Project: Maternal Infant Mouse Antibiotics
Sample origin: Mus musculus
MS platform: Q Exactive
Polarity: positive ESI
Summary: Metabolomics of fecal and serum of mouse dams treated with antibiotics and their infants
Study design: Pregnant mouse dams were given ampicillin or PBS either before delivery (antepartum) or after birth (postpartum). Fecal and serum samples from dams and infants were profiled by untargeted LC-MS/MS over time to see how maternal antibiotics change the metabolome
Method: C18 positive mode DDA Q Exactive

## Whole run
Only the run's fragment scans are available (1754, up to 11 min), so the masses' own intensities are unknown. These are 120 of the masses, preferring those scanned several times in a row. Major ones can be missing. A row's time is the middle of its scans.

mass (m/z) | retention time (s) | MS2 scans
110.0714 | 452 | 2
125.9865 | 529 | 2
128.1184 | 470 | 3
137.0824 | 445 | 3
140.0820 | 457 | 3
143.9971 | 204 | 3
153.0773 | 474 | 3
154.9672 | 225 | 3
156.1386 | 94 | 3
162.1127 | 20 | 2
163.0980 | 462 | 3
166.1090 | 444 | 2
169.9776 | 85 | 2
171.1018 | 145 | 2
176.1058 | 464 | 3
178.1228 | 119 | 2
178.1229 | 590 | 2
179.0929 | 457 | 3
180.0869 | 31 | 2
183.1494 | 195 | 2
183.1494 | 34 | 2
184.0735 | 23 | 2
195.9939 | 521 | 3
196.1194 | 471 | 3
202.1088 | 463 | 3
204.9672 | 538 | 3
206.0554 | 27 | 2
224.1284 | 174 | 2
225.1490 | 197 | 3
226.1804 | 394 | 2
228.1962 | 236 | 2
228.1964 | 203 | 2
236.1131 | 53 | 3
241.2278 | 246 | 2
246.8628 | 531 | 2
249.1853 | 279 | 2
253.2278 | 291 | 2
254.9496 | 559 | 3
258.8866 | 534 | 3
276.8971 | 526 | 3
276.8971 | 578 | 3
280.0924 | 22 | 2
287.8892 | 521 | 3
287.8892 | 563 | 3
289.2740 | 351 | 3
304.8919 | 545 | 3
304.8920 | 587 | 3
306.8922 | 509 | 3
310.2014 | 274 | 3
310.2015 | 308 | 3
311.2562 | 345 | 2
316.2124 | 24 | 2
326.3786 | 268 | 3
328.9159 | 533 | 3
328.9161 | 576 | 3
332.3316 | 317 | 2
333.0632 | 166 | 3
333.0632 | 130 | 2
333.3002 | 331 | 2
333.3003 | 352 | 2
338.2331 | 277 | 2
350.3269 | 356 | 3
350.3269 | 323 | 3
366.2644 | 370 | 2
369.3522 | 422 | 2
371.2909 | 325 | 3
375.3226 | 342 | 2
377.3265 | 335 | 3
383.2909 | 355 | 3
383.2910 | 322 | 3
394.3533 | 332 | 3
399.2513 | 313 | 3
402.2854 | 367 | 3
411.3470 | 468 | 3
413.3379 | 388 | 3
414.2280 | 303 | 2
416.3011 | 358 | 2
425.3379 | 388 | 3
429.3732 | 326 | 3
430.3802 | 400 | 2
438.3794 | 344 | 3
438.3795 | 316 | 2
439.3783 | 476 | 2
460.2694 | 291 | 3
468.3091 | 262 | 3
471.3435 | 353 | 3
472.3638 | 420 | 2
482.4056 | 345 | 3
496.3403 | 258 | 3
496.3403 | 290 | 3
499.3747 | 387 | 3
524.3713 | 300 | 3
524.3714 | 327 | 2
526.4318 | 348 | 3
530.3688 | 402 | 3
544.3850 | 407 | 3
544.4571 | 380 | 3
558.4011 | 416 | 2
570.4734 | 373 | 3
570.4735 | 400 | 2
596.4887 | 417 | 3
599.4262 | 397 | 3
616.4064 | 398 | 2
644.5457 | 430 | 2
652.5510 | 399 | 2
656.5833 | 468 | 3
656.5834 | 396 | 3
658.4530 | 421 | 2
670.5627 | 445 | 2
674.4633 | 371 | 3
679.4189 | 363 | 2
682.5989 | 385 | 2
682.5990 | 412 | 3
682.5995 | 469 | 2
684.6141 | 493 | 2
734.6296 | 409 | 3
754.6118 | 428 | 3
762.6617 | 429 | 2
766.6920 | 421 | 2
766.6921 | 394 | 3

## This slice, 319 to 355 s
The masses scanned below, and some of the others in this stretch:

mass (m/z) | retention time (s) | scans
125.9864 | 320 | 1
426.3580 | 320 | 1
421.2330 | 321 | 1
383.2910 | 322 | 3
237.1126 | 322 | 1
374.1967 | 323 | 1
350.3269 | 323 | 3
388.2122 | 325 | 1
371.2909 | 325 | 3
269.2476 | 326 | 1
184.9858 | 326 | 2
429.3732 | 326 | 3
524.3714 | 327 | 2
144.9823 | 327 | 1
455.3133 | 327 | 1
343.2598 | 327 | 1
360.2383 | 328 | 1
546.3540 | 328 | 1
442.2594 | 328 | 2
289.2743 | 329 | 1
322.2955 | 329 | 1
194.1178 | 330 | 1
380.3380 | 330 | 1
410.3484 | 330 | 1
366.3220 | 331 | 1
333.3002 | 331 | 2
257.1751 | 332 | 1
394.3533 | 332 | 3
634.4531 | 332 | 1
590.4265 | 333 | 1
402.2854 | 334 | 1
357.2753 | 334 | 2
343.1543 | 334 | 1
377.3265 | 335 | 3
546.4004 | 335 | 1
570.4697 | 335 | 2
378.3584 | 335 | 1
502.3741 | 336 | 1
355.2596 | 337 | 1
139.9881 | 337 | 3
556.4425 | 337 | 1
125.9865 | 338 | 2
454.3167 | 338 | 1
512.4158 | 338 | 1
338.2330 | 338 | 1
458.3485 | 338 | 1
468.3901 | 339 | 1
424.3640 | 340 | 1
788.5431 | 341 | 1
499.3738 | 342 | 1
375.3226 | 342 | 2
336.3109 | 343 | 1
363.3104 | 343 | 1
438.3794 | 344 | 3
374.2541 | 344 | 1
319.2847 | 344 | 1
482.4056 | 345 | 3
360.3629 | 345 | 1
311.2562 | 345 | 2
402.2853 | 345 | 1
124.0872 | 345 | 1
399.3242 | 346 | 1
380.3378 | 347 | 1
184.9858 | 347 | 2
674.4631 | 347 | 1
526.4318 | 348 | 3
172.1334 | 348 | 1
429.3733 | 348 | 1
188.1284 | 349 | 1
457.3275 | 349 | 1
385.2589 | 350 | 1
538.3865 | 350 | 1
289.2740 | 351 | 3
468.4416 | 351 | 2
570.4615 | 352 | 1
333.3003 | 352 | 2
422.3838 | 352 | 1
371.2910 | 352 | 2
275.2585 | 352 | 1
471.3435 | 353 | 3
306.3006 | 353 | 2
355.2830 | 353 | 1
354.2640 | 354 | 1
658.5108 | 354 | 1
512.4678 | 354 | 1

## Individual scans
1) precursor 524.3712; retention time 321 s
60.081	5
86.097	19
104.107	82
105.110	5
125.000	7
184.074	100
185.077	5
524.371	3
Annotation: Level 3: LPC 18:0 | C26H54NO7P | [M+H]+.
Annotated peaks:
  524.371 precursor
  184.074 C5H15NO4P+
  125.000 C2H6O4P+
  104.107 C5H14NO+
  86.097 C5H12N+
  60.081 C3H10N+

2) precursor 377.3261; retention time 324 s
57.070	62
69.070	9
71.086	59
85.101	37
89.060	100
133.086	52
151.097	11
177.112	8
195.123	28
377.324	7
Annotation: Tentatively 2-[2-[2-(2-tridecoxyethoxy)ethoxy]ethoxy]ethanol, CCCCCCCCCCCCCOCCOCCOCCOCCO or a related isomer (C21H44O5, [M+H]+).
Annotated peaks:
  377.324 precursor
  195.123 C8H19O5+
  151.097 C6H15O4+
  85.101 C6H13+
  71.086 C5H11+
  69.070 C5H9+
  57.070 C4H9+

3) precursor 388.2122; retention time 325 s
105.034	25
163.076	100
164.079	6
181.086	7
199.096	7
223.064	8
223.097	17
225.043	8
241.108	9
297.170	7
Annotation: Ion formula C22H30NO5+; adduct and structure open.
Annotated peaks:
  297.170 C16H25O5+ (C6H5N lost)
  241.108 C12H17O5+
  223.097 C12H15O4+
  199.096 C10H15O4+
  181.086 C10H13O3+
  163.076 C10H11O2+
  105.034 C7H5O+

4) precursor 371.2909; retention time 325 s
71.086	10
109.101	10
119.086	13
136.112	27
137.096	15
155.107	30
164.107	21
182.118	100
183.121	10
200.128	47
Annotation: Likely formula C20H35NO4 ([M+NH4]+, ion C20H39N2O4+).
Annotated peaks:
  200.128 C10H18NO3+
  182.118 C10H16NO2+
  164.107 C10H14NO+
  155.107 C9H15O2+
  137.096 C9H13O+
  136.112 C9H14N+
  119.086 C9H11+
  109.101 C8H13+
  71.086 C5H11+

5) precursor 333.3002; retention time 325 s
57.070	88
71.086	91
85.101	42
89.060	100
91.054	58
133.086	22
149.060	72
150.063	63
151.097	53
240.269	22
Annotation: Tentatively 2-[2-(2-tridecoxyethoxy)ethoxy]ethanol, CCCCCCCCCCCCCOCCOCCOCCO or a related isomer (C19H40O4, [M+H]+).
Annotated peaks:
  151.097 C6H15O4+
  91.054 C7H7+
  85.101 C6H13+
  71.086 C5H11+
  57.070 C4H9+

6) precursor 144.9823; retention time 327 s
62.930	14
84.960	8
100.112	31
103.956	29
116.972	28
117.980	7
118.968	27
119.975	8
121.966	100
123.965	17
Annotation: Reads as inorganic or metal-containing ion.

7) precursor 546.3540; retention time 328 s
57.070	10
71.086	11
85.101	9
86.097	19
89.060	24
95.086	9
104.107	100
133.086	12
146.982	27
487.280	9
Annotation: Elutes with scan 1, and the two masses fit one molecule, C26H54NO7P, as [M+H]+ there and [M+Na]+ here. Tentative: LPC 18:0 (C26H54NO7P, [M+Na]+).
Annotated peaks:
  487.280 C23H45NaO7P+ (C3H9N lost)
  146.982 C2H5NaO4P+
  104.107 C5H14NO+
  95.086 C7H11+
  86.097 C5H12N+
  85.101 C6H13+
  71.086 C5H11+
  57.070 C4H9+

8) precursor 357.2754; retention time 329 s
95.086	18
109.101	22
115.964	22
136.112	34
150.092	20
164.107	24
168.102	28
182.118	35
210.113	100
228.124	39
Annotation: Likely formula C19H33NO4 ([M+NH4]+, ion C19H37N2O4+).
Annotated peaks:
  228.124 C11H18NO4+
  182.118 C10H16NO2+
  168.102 C9H14NO2+
  164.107 C10H14NO+
  150.092 C9H12NO+
  136.112 C9H14N+
  109.101 C8H13+
  95.086 C7H11+

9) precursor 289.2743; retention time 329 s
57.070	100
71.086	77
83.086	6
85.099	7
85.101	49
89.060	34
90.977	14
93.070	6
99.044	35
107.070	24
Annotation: Likely formula C17H36O3 ([M+H]+, ion C17H37O3+).
Annotated peaks:
  107.070 C4H11O3+
  93.070 C7H9+
  85.101 C6H13+
  83.086 C6H11+
  71.086 C5H11+
  57.070 C4H9+
Ranked candidates for C17H36O3 [M+H]+:
  49% 2-(2-tridecoxyethoxy)ethanol, CCCCCCCCCCCCCOCCOCCO
  6% 2-[2-(11-methyldodecoxy)ethoxy]ethanol, CC(C)CCCCCCCCCCOCCOCCO
  3% CCC(C)CCCCCCCCCOCCOCCO (in silico)
  42% not listed

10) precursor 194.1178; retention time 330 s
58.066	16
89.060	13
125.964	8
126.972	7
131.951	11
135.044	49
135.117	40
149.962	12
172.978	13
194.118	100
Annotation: Ion formula probably C11H16NO2+.
Annotated peaks:
  194.118 precursor
  135.117 C10H15+ (CHNO2 lost)
  135.044 C8H7O2+ (C3H9N lost)
  58.066 C3H8N+

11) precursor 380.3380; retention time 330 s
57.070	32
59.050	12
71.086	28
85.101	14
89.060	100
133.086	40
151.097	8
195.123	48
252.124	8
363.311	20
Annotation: Likely 3,6,9,12-Tetraoxatetracosan-1-ol, CCCCCCCCCCCCOCCOCCOCCOCCO or a close isomer (C20H42O5, [M+NH4]+). Likely class: Organooxygen compounds.
Annotated peaks:
  363.311 C20H43O5+ (NH3 lost)
  195.123 C8H19O5+
  151.097 C6H15O4+
  85.101 C6H13+
  71.086 C5H11+
  59.050 C3H7O+
  57.070 C4H9+

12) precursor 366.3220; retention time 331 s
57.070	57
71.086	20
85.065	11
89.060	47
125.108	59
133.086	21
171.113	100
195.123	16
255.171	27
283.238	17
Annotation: Ion formula probably C19H44NO5+. Some main peaks are unassigned, so the spectrum may be mixed.

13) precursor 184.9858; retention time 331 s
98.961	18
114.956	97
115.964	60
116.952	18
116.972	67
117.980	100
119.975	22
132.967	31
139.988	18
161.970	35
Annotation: Reads as inorganic or metal-containing ion.

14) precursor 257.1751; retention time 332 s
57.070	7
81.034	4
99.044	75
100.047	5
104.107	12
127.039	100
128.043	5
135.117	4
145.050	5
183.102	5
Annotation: Likely formula C14H24O4 ([M+H]+, ion C14H25O4+).
Annotated peaks:
  183.102 C10H15O3+ (C4H10O lost)
  145.050 C6H9O4+
  127.039 C6H7O3+
  99.044 C5H7O2+
  57.070 C4H9+

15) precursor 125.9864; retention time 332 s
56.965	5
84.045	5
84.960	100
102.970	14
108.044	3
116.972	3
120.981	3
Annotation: Reads as calcium adduct ion (CaC3H4NO2+).

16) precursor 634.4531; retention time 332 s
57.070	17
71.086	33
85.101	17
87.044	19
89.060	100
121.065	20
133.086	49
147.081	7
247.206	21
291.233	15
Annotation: Formula C33H60O10, ion [M+NH4]+. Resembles Nonoxynol-9 (CCCCCCCCCc1ccc(OCCOCCOCCOCCOCCOCCOCCOCCOCCO)cc1) but not peak for peak; possibly an isomer.
Annotated peaks:
  291.233 C19H31O2+
  247.206 C17H27O+
  147.081 C10H11O+
  133.086 C6H13O3+
  121.065 C8H9O+
  89.060 C4H9O2+
  87.044 C4H7O2+
  85.101 C6H13+
  71.086 C5H11+
  57.070 C4H9+

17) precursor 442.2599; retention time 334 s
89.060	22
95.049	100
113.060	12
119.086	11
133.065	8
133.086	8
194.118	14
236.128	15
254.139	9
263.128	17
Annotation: Formula candidates: C26H36NO5+, score 0.69. Under C26H36NO5+: fragments: 263.128 C15H19O4+, 254.139 C13H20NO4+, 236.128 C13H18NO3+, 194.118 C11H16NO2+, 133.065 C9H9O+, 119.086 C9H11+, 113.060 C6H9O2+, 95.049 C6H7O+. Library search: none.

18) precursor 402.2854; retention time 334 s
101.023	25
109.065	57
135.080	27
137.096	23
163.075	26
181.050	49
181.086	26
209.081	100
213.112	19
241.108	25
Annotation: By mass alone: 137.096 C9H13O+, 135.080 C9H11O+, 109.065 C7H9O+, 101.023 C4H5O3+. Formula: undetermined. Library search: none.

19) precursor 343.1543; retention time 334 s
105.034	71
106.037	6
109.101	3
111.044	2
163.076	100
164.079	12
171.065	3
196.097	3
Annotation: [M+H]+ of C20H22O5; best candidate, uncertain: Di(propylene glycol) dibenzoate, CC(COCC(C)OC(=O)c1ccccc1)OC(=O)c1ccccc1. Likely class: Benzene and substituted derivatives.
Annotated peaks:
  163.076 C10H11O2+
  105.034 C7H5O+
Ranked candidates for C20H22O5 [M+H]+:
  60% Di(propylene glycol) dibenzoate, CC(COCC(C)OC(=O)c1ccccc1)OC(=O)c1ccccc1
  11% 2-(2-benzoyloxypropoxy)propyl benzoate, CC(COC(=O)c1ccccc1)OCC(C)OC(=O)c1ccccc1
  10% 3-(3-benzoyloxypropoxy)propyl benzoate, O=C(OCCCOCCCOC(=O)c1ccccc1)c1ccccc1
  9% 2-(1-benzoyloxypropan-2-yloxy)propyl benzoate, CC(COC(=O)c1ccccc1)OC(C)COC(=O)c1ccccc1
  10% not listed

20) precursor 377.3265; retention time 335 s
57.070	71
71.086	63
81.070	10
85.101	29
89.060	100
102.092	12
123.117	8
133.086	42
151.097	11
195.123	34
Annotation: Tentatively 2-[2-[2-(2-tridecoxyethoxy)ethoxy]ethoxy]ethanol, CCCCCCCCCCCCCOCCOCCOCCOCCO or a related isomer (C21H44O5, [M+H]+).
Annotated peaks:
  195.123 C8H19O5+
  151.097 C6H15O4+
  123.117 C9H15+
  85.101 C6H13+
  81.070 C6H9+
  71.086 C5H11+
  57.070 C4H9+

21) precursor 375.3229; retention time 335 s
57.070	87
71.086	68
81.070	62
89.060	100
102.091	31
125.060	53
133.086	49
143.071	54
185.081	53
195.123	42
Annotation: By mass alone: 143.071 C7H11O3+, 133.086 C6H13O3+, 125.060 C7H9O2+, 102.091 C5H12NO+, 89.060 C4H9O2+, 81.070 C6H9+, 71.086 C5H11+. Often a marker: 133.086 (polyethylene glycol unit), 89.060 (polyethylene glycol unit); isomers are possible. Formula: undetermined. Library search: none.

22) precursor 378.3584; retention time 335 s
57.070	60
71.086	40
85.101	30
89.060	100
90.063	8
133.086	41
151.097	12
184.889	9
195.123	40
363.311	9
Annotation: Likely formula C21H44O4 ([M+NH4]+, ion C21H48NO4+). Likely class: Organooxygen compounds.
Annotated peaks:
  151.097 C6H15O4+
  85.101 C6H13+
  71.086 C5H11+
  57.070 C4H9+
Ranked candidates for C21H44O4 [M+NH4]+:
  51% 2-[2-(2-pentadecoxyethoxy)ethoxy]ethanol, CCCCCCCCCCCCCCCOCCOCCOCCO
  49% not listed

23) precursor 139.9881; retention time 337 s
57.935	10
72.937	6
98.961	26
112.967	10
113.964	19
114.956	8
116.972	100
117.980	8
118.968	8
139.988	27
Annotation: Reads as inorganic or metal-containing ion.

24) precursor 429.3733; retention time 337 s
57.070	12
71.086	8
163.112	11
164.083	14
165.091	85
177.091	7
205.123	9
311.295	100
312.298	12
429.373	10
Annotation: Likely formula C29H48O2 ([M+H]+, ion C29H49O2+). A better scan would help confirm this.
Annotated peaks:
  429.373 precursor
  311.295 C20H39O2+
  205.123 C13H17O2+
  177.091 C11H13O2+
  165.091 C10H13O2+
  164.083 C10H12O2+•
  163.112 C11H15O+
  71.086 C5H11+
  57.070 C4H9+

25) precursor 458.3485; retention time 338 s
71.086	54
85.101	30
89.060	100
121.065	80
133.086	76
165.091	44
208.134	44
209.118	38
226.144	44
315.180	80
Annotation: Ion formula C25H48NO6+; adduct and structure open.
Annotated peaks:
  315.180 C16H27O6+
  226.144 C12H20NO3+
  209.118 C12H17O3+
  208.134 C12H18NO2+
  165.091 C10H13O2+
  121.065 C8H9O+
  85.101 C6H13+
  71.086 C5H11+

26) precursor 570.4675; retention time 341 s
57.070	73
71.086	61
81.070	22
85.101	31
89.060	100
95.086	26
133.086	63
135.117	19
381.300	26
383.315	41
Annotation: By mass alone: 135.117 C10H15+, 133.086 C6H13O3+, 95.086 C7H11+, 89.060 C4H9O2+, 85.101 C6H13+, 81.070 C6H9+, 71.086 C5H11+. Often a marker: 133.086 (polyethylene glycol unit), 89.060 (polyethylene glycol unit); isomers are possible. Formula: undetermined. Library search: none.

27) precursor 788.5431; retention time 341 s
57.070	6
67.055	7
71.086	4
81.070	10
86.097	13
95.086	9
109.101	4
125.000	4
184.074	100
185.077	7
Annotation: Likely the lipid PS 36:2 (C42H78NO10P, [M+H]+).
Annotated peaks:
  184.074 C5H15NO4P+
  125.000 C2H6O4P+
  95.086 C7H11+
  86.097 C5H12N+
  81.070 C6H9+
  71.086 C5H11+
  67.055 C5H7+
  57.070 C4H9+

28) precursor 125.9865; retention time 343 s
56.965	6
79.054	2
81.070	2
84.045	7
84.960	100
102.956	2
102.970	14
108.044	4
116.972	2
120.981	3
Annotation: Reads as calcium adduct ion (CaC3H4NO2+).

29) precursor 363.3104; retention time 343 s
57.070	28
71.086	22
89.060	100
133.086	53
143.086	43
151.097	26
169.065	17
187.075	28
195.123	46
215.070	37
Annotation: Likely formula C20H42O5 ([M+H]+, ion C20H43O5+).
Annotated peaks:
  195.123 C8H19O5+
  151.097 C6H15O4+
  71.086 C5H11+
  57.070 C4H9+
Ranked candidates for C20H42O5 [M+H]+:
  21% 3,6,9,12-Tetraoxatetracosan-1-ol, CCCCCCCCCCCCOCCOCCOCCOCCO
  79% not listed

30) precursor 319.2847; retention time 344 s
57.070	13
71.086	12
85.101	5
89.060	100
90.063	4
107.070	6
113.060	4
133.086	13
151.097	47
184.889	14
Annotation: [M+H]+, C18H38O4, CCCCCCCCCCCCOCCOCCOCCO, Triethylene Glycol Monododecyl Ether [level 2] Branching and double-bond position are not determined by this spectrum.
Annotated peaks:
  151.097 C6H15O4+
  107.070 C4H11O3+
  85.101 C6H13+
  71.086 C5H11+
  57.070 C4H9+

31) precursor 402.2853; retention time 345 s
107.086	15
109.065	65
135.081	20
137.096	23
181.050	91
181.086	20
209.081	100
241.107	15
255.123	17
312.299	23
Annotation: Likely formula C21H36O6 ([M+NH4]+, ion C21H40NO6+). A better scan would help confirm this.
Annotated peaks:
  209.081 C11H13O4+
  181.086 C10H13O3+
  181.050 C9H9O4+
  137.096 C9H13O+
  135.081 C9H11O+
  109.065 C7H9O+
  107.086 C8H11+
Ranked candidates for C21H36O6 [M+NH4]+:
  18% tributyl cyclohexane-1,2,4-tricarboxylate, CCCCOC(=O)C1CCC(C(=O)OCCCC)C(C(=O)OCCCC)C1
  11% tributyl cyclohexane-1,2,3-tricarboxylate, CCCCOC(=O)C1CCCC(C(=O)OCCCC)C1C(=O)OCCCC
  9% tributyl cyclohexane-1,3,5-tricarboxylate, CCCCOC(=O)C1CC(C(=O)OCCCC)CC(C(=O)OCCCC)C1
  7% tris(2-methylpropyl) cyclohexane-1,2,3-tricarboxylate, CC(C)COC(=O)C1CCCC(C(=O)OCC(C)C)C1C(=O)OCC(C)C
  5% tris(2-methylpropyl) cyclohexane-1,3,5-tricarboxylate, CC(C)COC(=O)C1CC(C(=O)OCC(C)C)CC(C(=O)OCC(C)C)C1
  50% not listed

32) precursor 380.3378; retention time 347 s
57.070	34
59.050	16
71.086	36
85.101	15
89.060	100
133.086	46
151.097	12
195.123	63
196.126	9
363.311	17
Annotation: Elutes with scan 29, and together they fit one molecule, C20H42O5, as [M+H]+ there and [M+NH4]+ here. Likely 3,6,9,12-Tetraoxatetracosan-1-ol, CCCCCCCCCCCCOCCOCCOCCOCCO or a close isomer (C20H42O5, [M+NH4]+).
Annotated peaks:
  363.311 C20H43O5+ (NH3 lost)
  195.123 C8H19O5+
  151.097 C6H15O4+
  85.101 C6H13+
  71.086 C5H11+
  59.050 C3H7O+
  57.070 C4H9+

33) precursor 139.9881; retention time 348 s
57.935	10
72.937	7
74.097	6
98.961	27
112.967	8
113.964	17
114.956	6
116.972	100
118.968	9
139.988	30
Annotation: Reads as inorganic or metal-containing ion.

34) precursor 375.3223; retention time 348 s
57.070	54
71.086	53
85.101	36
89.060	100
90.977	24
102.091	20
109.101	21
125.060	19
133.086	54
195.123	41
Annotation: Formula candidates: C20H43N2O4+, score 0.58. Under C20H43N2O4+: peaks explained: 125.060 C7H9O2+, 109.101 C8H13+, 102.091 C5H12NO+, 85.101 C6H13+, 71.086 C5H11+, 57.070 C4H9+. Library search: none.

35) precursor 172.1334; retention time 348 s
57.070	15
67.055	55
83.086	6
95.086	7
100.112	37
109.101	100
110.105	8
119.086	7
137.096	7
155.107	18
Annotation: Level 3: related to FA 9:2, with +H3N (+17.0265 Da). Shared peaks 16, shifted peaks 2. Ion formula C9H18NO2+. The scaffold is a hypothesis.
Annotated peaks:
  155.107 C9H15O2+ (NH3 lost)
  137.096 C9H13O+ (H2O + NH3 lost)
  119.086 C9H11+ (2 H2O + NH3 lost)
  109.101 C8H13+ (CH5NO2 lost)
  100.112 C6H14N+ (C3H4O2 lost)
  95.086 C7H11+ (C2H7NO2 lost)
  83.086 C6H11+ (C3H7NO2 lost)
  67.055 C5H7+
  57.070 C4H9+

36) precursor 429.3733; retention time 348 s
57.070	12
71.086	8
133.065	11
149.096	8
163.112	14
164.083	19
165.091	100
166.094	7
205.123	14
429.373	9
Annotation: Likely formula C29H48O2 ([M+H]+, ion C29H49O2+).
Annotated peaks:
  429.373 precursor
  205.123 C13H17O2+
  165.091 C10H13O2+
  164.083 C10H12O2+•
  163.112 C11H15O+
  149.096 C10H13O+
  133.065 C9H9O+
  71.086 C5H11+
  57.070 C4H9+

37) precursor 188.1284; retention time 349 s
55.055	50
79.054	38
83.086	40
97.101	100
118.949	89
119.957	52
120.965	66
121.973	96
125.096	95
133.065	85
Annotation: Ion formula C9H18NO3+; adduct and structure open. Some main peaks are unassigned, so the spectrum may be mixed.

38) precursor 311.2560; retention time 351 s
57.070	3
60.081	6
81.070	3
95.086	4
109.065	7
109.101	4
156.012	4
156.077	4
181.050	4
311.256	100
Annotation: Ion formula C17H36NaO3+; adduct and structure open. Another ion of the same compound would help confirm this.

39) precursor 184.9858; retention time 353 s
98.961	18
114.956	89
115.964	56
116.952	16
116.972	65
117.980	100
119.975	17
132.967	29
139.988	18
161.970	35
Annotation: Reads as inorganic or metal-containing ion.

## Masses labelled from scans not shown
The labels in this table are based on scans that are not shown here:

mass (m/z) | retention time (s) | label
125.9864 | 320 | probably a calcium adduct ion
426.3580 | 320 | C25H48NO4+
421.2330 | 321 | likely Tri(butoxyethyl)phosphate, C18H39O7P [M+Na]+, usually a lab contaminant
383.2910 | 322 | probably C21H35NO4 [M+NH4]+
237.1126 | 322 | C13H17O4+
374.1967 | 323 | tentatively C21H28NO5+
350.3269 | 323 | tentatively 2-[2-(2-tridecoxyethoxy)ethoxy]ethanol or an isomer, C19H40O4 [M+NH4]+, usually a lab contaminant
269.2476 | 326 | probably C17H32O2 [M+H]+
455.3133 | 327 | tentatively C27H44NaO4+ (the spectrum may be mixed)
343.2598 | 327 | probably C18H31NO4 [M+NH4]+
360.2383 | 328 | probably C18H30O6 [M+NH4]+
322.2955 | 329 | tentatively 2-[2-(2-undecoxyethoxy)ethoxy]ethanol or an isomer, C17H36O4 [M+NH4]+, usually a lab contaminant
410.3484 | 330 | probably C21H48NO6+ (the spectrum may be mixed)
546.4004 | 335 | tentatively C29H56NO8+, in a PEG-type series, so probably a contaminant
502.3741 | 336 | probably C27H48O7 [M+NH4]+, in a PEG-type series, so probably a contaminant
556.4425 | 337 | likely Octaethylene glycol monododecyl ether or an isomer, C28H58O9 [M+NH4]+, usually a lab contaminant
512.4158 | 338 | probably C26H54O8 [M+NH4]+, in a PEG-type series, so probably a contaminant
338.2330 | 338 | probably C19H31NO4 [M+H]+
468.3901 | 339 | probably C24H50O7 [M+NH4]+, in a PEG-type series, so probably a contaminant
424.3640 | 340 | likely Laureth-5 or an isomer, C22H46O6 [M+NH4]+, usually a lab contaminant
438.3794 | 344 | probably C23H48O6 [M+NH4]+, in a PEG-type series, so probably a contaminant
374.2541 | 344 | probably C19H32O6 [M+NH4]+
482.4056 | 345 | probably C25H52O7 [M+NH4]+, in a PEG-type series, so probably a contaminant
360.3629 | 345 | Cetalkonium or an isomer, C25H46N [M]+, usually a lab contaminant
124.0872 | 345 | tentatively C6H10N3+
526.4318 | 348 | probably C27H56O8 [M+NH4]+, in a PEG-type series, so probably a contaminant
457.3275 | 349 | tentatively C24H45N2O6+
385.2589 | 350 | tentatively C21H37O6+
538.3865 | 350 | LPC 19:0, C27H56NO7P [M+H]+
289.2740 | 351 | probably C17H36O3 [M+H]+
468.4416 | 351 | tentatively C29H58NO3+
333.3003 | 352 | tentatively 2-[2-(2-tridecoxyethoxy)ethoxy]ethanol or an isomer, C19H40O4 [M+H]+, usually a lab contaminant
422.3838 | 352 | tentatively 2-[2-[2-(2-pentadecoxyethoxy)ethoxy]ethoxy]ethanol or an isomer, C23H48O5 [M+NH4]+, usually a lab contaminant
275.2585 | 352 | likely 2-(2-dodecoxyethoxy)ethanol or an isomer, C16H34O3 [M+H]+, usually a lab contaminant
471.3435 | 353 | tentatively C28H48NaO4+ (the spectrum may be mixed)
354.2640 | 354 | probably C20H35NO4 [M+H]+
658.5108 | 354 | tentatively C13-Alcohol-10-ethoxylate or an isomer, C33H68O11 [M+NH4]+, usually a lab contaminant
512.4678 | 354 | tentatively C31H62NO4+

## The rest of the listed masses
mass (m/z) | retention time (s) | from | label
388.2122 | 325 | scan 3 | C22H30NO5+
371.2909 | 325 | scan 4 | probably C20H35NO4 [M+NH4]+
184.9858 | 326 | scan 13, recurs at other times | probably an inorganic or metal-containing ion (perhaps background, or a peak's tail)
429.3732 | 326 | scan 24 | probably C29H48O2 [M+H]+
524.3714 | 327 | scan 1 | LPC 18:0, C26H54NO7P [M+H]+
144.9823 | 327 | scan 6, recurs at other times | probably an inorganic or metal-containing ion (perhaps background, or a peak's tail)
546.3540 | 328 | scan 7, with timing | probably [M+Na]+ of the molecule that gives 524.3714 (LPC 18:0)
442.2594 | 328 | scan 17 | unassigned
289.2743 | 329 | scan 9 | probably C17H36O3 [M+H]+
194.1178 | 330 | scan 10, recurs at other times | tentatively C11H16NO2+ (perhaps background, or a peak's tail)
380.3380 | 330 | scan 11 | likely 3,6,9,12-Tetraoxatetracosan-1-ol or an isomer, C20H42O5 [M+NH4]+, usually a lab contaminant
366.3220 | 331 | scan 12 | tentatively C19H44NO5+ (the spectrum may be mixed)
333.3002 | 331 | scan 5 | tentatively 2-[2-(2-tridecoxyethoxy)ethoxy]ethanol or an isomer, C19H40O4 [M+H]+, usually a lab contaminant
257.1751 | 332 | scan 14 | probably C14H24O4 [M+H]+
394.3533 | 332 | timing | probably [M+NH4]+ of the molecule that gives 377.3265 (C21H44O5), usually a lab contaminant
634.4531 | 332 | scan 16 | tentatively Nonoxynol-9 or an isomer, C33H60O10 [M+NH4]+, usually a lab contaminant
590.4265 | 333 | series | likely an ethoxylated polymer, one of a series 44.026 Da apart in neutral mass
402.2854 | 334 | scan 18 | unassigned
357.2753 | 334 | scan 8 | probably C19H33NO4 [M+NH4]+
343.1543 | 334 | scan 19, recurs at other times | tentatively Di(propylene glycol) dibenzoate, C20H22O5 [M+H]+, usually a lab contaminant (perhaps background, or a peak's tail)
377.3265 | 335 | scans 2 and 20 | tentatively 2-[2-[2-(2-tridecoxyethoxy)ethoxy]ethoxy]ethanol or an isomer, C21H44O5 [M+H]+, usually a lab contaminant
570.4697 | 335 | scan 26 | unassigned
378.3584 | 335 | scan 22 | probably C21H44O4 [M+NH4]+
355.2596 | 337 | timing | probably [M+NH4]+ of the molecule that gives 338.2330 (C19H31NO4)
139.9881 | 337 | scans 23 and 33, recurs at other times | probably an inorganic or metal-containing ion (perhaps background, or a peak's tail)
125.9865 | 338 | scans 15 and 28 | probably a calcium adduct ion
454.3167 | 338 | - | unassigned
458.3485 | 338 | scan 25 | C25H48NO6+, in a PEG-type series, so probably a contaminant
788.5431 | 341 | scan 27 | likely PS 36:2, C42H78NO10P [M+H]+
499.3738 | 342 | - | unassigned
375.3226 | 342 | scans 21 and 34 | unassigned
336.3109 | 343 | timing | probably [M+NH4]+ of the molecule that gives 319.2847 (putatively Triethylene Glycol Monododecyl Ether or an isomer), usually a lab contaminant
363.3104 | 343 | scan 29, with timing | probably [M+H]+ of the molecule that gives 380.3378 (likely 3,6,9,12-Tetraoxatetracosan-1-ol or an isomer), usually a lab contaminant
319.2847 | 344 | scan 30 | putatively Triethylene Glycol Monododecyl Ether or an isomer, C18H38O4 [M+H]+, usually a lab contaminant
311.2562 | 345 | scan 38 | probably C17H36NaO3+
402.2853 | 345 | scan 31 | probably C21H36O6 [M+NH4]+
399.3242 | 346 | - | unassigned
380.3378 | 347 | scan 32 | likely 3,6,9,12-Tetraoxatetracosan-1-ol or an isomer, C20H42O5 [M+NH4]+, usually a lab contaminant
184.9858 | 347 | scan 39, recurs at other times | probably an inorganic or metal-containing ion (perhaps background, or a peak's tail)
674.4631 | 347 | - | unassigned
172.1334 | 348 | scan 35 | C9H18NO2+
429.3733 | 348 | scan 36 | probably C29H48O2 [M+H]+
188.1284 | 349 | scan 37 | probably C9H18NO3+ (the spectrum may be mixed)
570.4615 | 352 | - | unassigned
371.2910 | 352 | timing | probably [M+NH4]+ of the molecule that gives 354.2640 (C20H35NO4)
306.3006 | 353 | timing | probably [M+NH4]+ of the molecule that gives 289.2740 (C17H36O3)
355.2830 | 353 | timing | probably [M+Na]+ of the molecule that gives 333.3003 (tentatively 2-[2-(2-tridecoxyethoxy)ethoxy]ethanol or an isomer), usually a lab contaminant

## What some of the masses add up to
- At 327 s, 2 masses probably come from one molecule, LPC 18:0 (C26H54NO7P): 524.3714 [M+H]+ and 546.3540 [M+Na]+.
- At 335 s, 2 masses probably come from one molecule, tentatively 2-[2-[2-(2-tridecoxyethoxy)ethoxy]ethoxy]ethanol or an isomer (C21H44O5), usually a lab contaminant: 377.3265 [M+H]+ and 394.3533 [M+NH4]+.
- At 338 s, 2 masses probably come from one molecule, C19H31NO4: 338.2330 [M+H]+ and 355.2596 [M+NH4]+.
- At 344 s, 2 masses probably come from one molecule, putatively Triethylene Glycol Monododecyl Ether or an isomer (C18H38O4), usually a lab contaminant: 319.2847 [M+H]+ and 336.3109 [M+NH4]+.
- At 347 s, 2 masses probably come from one molecule, likely 3,6,9,12-Tetraoxatetracosan-1-ol or an isomer (C20H42O5), usually a lab contaminant: 380.3378 [M+NH4]+ and 363.3104 [M+H]+.
- At 351 s, 2 masses probably come from one molecule, C17H36O3: 289.2740 [M+H]+ and 306.3006 [M+NH4]+.
- At 352 s, 2 masses probably come from one molecule, tentatively 2-[2-(2-tridecoxyethoxy)ethoxy]ethanol or an isomer (C19H40O4), usually a lab contaminant: 333.3003 [M+H]+ and 355.2830 [M+Na]+.
- At 354 s, 2 masses probably come from one molecule, C20H35NO4: 354.2640 [M+H]+ and 371.2910 [M+NH4]+.